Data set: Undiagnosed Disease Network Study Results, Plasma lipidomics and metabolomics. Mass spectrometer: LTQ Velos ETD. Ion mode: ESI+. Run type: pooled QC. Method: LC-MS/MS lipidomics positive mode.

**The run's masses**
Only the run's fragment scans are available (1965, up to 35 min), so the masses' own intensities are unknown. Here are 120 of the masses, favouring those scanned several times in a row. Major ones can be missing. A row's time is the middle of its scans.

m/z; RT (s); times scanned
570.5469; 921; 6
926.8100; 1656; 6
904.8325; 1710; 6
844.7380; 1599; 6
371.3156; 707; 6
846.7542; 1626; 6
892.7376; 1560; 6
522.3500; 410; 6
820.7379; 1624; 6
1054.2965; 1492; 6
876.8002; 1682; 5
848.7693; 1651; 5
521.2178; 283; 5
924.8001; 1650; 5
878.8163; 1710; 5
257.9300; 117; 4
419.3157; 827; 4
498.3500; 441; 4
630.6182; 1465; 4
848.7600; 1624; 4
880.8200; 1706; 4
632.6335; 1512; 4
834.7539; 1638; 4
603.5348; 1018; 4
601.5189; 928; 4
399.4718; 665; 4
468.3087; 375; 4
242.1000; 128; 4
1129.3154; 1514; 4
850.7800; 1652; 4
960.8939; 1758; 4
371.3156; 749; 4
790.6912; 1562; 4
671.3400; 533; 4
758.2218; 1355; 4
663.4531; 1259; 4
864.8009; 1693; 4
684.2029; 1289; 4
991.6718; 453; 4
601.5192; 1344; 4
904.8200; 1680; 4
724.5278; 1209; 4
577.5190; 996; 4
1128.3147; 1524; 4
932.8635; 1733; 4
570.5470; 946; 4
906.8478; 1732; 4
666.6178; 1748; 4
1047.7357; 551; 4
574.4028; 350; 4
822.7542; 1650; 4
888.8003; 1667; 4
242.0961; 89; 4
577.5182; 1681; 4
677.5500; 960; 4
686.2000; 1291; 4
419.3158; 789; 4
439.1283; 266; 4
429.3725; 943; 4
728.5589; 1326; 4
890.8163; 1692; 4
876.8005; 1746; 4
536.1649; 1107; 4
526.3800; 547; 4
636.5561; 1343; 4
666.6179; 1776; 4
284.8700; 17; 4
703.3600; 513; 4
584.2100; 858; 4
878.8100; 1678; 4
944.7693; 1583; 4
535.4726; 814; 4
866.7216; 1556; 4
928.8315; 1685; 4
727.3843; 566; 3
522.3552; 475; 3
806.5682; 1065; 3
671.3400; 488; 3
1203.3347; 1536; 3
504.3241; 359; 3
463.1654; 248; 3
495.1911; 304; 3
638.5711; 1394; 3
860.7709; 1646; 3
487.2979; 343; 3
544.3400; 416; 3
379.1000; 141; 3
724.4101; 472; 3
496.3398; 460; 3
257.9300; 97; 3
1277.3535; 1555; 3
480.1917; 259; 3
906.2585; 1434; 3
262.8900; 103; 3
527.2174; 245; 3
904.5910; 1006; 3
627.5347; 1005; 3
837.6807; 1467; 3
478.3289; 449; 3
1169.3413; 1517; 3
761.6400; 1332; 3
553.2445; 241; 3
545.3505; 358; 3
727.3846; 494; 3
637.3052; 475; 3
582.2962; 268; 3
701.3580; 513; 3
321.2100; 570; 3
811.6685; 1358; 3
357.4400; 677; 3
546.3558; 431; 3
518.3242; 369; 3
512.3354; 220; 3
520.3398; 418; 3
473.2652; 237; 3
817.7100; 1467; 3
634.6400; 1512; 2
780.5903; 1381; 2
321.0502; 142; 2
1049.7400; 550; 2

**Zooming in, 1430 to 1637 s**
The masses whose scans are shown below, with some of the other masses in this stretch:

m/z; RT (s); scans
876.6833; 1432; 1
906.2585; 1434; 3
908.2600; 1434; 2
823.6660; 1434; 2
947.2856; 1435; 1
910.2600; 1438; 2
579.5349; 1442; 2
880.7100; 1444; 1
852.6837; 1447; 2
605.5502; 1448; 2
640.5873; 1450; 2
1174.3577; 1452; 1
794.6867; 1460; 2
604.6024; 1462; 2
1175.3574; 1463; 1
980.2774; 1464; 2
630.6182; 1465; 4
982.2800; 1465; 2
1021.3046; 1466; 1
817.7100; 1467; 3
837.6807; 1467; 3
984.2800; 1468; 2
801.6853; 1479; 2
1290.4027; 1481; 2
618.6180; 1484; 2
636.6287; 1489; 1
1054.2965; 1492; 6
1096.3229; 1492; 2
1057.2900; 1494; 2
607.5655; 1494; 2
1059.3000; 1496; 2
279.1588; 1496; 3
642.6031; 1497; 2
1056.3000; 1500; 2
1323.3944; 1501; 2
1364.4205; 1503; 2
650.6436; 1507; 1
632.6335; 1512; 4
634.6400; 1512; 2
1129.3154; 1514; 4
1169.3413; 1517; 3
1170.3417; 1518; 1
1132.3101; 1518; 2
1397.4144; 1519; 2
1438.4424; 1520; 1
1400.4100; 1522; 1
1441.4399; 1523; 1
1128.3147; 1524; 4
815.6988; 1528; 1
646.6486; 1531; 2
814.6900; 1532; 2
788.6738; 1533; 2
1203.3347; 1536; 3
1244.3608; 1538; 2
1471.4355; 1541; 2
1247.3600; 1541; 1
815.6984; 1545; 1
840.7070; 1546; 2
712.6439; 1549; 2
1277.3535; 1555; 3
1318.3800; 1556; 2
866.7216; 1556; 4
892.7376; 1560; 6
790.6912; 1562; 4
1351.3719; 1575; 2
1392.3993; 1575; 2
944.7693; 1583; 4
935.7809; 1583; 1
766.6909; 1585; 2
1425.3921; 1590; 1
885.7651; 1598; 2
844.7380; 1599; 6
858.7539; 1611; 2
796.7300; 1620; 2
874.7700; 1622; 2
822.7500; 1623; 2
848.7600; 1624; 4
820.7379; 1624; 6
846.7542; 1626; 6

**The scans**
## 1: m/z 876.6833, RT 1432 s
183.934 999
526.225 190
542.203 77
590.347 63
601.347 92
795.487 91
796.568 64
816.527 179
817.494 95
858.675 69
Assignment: Tentative composition C52H95NO7P+. This scan alone may not settle the call. Much of the strong signal is not assigned to this ion.

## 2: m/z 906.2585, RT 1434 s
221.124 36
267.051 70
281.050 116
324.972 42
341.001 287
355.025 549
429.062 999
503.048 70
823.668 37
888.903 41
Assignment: Reads as siloxane background ion. This scan alone may not settle the call.

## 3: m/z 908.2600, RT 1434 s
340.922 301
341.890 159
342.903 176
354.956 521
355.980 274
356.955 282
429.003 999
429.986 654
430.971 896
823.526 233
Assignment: Reads as siloxane background ion. This scan alone may not settle the call.

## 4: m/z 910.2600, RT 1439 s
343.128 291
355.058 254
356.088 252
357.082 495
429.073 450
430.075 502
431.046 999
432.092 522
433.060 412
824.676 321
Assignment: Tentative composition C40H48NO23+.
Fragment ions: 356.088: C19H16O7+• | 357.082: C15H17O10+ | 430.075: C17H18O13+• | 431.046: C16H15O14+ | 432.092: C20H18NO10+ | 433.060: C16H17O14+

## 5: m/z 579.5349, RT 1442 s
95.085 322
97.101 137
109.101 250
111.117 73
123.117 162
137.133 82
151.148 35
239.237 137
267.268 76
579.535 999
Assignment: Tentative composition C37H71O4+.
Fragment ions: 95.085: C7H11+ | 97.101: C7H13+ | 109.101: C8H13+ | 111.117: C8H15+ | 123.117: C9H15+ | 137.133: C10H17+ | 151.148: C11H19+ | 239.237: C16H31O+ | 267.268: C18H35O+ | 579.535: C37H71O4+ precursor

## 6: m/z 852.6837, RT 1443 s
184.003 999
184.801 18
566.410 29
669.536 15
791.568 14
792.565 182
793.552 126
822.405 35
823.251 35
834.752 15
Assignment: Probably PC O-42:4, C50H94NO7P, as [M+H]+. This scan alone may not settle the call.

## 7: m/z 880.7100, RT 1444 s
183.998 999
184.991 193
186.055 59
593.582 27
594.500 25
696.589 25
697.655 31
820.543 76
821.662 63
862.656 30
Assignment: Tentative composition C52H99NO7P+. This scan alone may not settle the call. Much of the strong signal is not assigned to this ion.

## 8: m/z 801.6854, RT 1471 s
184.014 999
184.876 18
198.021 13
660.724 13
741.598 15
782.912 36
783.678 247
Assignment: Probably SM 41:1;O2, C46H93N2O6P, as [M+H]+. This scan alone may not settle the call.

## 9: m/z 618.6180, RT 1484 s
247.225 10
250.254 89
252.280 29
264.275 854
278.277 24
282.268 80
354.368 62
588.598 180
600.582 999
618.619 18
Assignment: Tentatively the lipid Cer 41:1;O2 (C41H81NO3, [M+H-H2O]+). Much of the strong signal is not assigned to this ion.

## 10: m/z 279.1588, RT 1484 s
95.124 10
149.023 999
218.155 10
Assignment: Likely formula C16H22O4 ([M+H]+, ion C16H23O4+). Class: Benzene and substituted derivatives.
Structure candidates for C16H22O4 [M+H]+, most likely first: Dibutyl phthalate, CCCCOC(=O)c1ccccc1C(=O)OCCCC: 27% | Diisobutyl phthalate, CC(C)COC(=O)c1ccccc1C(=O)OCC(C)C: 7% | Octyl hydrogen phthalate, CCCCCCCCOC(=O)c1ccccc1C(=O)O: 6% | other: 60%
Fragment ions: 149.023: C8H5O3+ loss of C8H18O

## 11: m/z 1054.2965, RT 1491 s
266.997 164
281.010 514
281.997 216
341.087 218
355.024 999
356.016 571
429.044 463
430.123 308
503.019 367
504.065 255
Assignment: Reads as siloxane background ion. This scan alone may not settle the call.

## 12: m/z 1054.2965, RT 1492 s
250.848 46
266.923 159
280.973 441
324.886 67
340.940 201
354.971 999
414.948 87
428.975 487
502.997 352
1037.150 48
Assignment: Reads as siloxane background ion. This scan alone may not settle the call.

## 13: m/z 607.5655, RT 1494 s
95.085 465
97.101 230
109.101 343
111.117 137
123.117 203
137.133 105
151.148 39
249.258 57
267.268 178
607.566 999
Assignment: The ion is C39H75O4+. Class: Glycerolipids.
Fragment ions: 95.085: C7H11+ | 97.101: C7H13+ | 109.101: C8H13+ | 111.117: C8H15+ | 123.117: C9H15+ | 137.133: C10H17+ | 151.148: C11H19+ | 249.258: C18H33+ | 267.268: C18H35O+ | 607.566: C39H75O4+ precursor

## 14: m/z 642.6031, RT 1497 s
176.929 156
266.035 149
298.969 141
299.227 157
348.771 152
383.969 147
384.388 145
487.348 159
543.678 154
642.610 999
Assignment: Tentative composition C39H80NO5+. This scan alone may not settle the call.

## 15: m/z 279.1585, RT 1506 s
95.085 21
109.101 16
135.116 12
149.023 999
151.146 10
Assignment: [M+H]+ of C16H22O4; a weak lead is Dibutyl phthalate, CCCCOC(=O)c1ccccc1C(=O)OCCCC or something close to it. Class: Benzene and substituted derivatives.
Fragment ions: 149.023: C8H5O3+ loss of C8H18O

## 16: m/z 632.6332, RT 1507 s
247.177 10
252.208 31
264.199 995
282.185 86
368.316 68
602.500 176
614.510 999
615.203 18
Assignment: Tentative composition C42H82NO2+. This scan alone may not settle the call. Much of the strong signal is not assigned to this ion.

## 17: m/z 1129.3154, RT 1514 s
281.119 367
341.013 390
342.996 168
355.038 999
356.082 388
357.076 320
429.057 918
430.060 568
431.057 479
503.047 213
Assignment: Reads as siloxane background ion. This scan alone may not settle the call.

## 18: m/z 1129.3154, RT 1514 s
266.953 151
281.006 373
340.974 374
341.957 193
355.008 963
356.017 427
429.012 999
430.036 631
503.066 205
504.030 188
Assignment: Reads as siloxane background ion. This scan alone may not settle the call.

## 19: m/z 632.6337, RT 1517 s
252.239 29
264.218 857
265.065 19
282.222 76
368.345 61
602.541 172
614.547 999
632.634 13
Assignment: The ion is C42H82NO2+. This scan alone may not settle the call. Much of the strong signal is not assigned to this ion.

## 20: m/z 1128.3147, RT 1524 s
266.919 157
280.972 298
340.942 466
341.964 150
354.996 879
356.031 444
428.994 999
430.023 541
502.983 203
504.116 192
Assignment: Reads as siloxane background ion. This scan alone may not settle the call.

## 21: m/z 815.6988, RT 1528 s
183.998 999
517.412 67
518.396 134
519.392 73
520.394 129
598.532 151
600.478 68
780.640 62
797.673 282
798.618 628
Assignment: Tentative composition C47H96N2O6P+. Much of the strong signal is not assigned to this ion.

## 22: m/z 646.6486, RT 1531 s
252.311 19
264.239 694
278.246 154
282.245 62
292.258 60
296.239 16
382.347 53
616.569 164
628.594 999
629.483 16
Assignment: The ion is C43H84NO2+. This scan alone may not settle the call. Much of the strong signal is not assigned to this ion.

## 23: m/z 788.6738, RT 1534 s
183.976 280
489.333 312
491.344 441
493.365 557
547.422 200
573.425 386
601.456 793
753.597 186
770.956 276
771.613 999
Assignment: Tentative composition C49H90NO6+. This scan alone may not settle the call. Much of the strong signal is not assigned to this ion.

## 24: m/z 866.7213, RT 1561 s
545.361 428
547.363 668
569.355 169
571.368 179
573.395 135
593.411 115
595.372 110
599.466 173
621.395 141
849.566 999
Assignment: Tentative composition C55H96NO6+. Much of the strong signal is not assigned to this ion.

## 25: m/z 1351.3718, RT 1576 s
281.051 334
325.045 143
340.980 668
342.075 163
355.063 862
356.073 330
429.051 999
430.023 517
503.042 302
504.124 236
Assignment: Reads as siloxane background ion. This scan alone may not settle the call.

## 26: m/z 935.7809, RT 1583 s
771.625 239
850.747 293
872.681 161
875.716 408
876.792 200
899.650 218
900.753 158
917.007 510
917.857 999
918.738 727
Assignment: Tentative composition C59H103N2O6+. This ion alone may not settle the call.

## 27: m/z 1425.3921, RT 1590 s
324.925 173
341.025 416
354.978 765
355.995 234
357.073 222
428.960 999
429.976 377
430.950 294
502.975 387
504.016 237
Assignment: Reads as siloxane background ion. This scan alone may not settle the call.

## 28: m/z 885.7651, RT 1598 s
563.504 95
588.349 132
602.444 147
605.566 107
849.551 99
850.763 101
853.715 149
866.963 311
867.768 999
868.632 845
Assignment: Tentative composition C55H101N2O6+. This ion alone may not settle the call.

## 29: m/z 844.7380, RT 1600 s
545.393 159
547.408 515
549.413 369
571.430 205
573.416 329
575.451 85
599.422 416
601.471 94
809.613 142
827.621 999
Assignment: Tentative composition C53H98NO6+. Much of the strong signal is not assigned to this ion.

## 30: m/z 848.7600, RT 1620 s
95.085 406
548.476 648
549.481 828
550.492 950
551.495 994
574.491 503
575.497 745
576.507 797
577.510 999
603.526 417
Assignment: The ion is C53H100NO6+. The selected precursor is its M+2 isotope peak.

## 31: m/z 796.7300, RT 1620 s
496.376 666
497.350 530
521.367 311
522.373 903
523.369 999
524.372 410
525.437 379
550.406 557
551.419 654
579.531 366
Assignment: Tentative composition C49H96NO6+. The selected precursor is its M+2 isotope peak.

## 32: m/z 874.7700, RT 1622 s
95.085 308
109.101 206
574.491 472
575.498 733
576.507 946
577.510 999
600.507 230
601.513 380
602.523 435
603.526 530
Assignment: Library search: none. No confident formula. Fragments with one fitting formula: 109.101 C8H13+, 95.085 C7H11+.

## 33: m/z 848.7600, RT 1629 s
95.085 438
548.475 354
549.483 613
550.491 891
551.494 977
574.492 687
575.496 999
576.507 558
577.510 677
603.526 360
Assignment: The ion is C53H100NO6+. The selected precursor is its M+2 isotope peak.

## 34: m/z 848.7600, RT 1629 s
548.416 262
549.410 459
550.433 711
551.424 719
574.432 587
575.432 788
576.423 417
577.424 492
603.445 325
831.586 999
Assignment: The ion is C53H100NO6+. The selected precursor is its M+2 isotope peak.

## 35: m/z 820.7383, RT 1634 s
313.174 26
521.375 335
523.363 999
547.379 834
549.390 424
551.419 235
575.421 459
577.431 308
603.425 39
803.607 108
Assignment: Tentative composition C51H98NO6+. This scan alone may not settle the call. Much of the strong signal is not assigned to this ion.

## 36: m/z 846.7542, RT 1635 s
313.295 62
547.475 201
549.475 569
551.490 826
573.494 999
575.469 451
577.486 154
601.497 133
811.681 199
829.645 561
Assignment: The ion is C53H100NO6+.

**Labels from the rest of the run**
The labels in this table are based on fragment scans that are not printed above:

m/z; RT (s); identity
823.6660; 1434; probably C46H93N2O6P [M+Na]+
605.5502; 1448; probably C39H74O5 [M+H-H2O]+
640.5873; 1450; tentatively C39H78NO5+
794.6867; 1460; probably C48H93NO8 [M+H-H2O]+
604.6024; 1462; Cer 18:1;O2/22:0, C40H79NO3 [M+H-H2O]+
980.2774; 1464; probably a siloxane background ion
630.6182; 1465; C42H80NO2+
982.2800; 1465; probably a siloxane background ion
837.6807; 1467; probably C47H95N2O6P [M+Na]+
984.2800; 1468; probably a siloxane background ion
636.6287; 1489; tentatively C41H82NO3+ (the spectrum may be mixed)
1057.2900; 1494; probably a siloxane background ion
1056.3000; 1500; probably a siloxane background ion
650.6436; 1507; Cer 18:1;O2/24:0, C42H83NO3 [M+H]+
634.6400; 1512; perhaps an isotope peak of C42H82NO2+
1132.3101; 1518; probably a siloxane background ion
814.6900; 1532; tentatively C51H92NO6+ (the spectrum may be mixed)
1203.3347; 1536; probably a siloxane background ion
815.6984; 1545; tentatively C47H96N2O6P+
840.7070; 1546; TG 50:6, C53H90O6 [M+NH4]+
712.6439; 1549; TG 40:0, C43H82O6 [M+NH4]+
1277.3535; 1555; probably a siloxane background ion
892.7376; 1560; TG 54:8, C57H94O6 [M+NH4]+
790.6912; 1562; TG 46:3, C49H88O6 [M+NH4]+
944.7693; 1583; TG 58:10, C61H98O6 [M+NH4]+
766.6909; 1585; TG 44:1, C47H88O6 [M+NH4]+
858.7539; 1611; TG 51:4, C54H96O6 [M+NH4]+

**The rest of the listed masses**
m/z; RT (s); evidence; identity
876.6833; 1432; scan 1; tentatively C52H95NO7P+ (the spectrum may be mixed)
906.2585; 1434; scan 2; probably a siloxane background ion
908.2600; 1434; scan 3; probably a siloxane background ion
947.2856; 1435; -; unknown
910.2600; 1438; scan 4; tentatively C40H48NO23+
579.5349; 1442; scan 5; tentatively C37H71O4+
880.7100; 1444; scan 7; tentatively C52H99NO7P+ (the spectrum may be mixed)
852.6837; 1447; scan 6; likely PC O-42:4, C50H94NO7P [M+H]+
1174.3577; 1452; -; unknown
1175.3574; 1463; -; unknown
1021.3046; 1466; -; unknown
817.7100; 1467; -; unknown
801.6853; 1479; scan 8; likely SM 41:1;O2, C46H93N2O6P [M+H]+
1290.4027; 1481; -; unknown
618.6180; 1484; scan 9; tentatively Cer 41:1;O2, C41H81NO3 [M+H-H2O]+ (the spectrum may be mixed)
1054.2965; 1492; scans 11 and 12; probably a siloxane background ion
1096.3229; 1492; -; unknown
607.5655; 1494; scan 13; C39H75O4+
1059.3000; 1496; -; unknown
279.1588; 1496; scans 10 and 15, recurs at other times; tentatively Dibutyl phthalate or an isomer, C16H22O4 [M+H]+, usually a lab contaminant (perhaps background, or a peak's tail)
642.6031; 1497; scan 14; tentatively C39H80NO5+
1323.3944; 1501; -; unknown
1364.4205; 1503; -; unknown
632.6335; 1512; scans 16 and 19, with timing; probably [M+H-H2O]+ of the molecule that gives 650.6436 (Cer 18:1;O2/24:0)
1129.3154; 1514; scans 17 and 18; probably a siloxane background ion
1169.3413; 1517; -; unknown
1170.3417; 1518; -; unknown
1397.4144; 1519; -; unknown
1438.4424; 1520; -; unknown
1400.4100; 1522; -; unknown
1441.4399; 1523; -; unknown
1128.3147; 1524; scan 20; probably a siloxane background ion
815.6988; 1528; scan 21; tentatively C47H96N2O6P+ (the spectrum may be mixed)
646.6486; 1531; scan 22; probably C43H84NO2+ (the spectrum may be mixed)
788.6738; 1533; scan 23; tentatively C49H90NO6+ (the spectrum may be mixed)
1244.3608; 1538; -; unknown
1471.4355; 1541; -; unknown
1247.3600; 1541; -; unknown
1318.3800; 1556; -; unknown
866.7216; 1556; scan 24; tentatively C55H96NO6+ (the spectrum may be mixed)
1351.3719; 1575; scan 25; probably a siloxane background ion
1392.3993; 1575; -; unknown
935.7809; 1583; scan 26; tentatively C59H103N2O6+
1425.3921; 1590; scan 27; probably a siloxane background ion
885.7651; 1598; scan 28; tentatively C55H101N2O6+
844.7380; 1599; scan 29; tentatively C53H98NO6+ (the spectrum may be mixed)
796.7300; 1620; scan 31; perhaps an isotope peak of C49H96NO6+
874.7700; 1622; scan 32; unknown
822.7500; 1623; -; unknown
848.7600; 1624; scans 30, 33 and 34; perhaps an isotope peak of C53H100NO6+
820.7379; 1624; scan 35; tentatively C51H98NO6+ (the spectrum may be mixed)
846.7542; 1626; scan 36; probably C53H100NO6+

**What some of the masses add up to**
- At 1507 s, 2 masses probably come from one molecule, Cer 18:1;O2/24:0 (C42H83NO3): 650.6436 [M+H]+ and 632.6335 [M+H-H2O]+.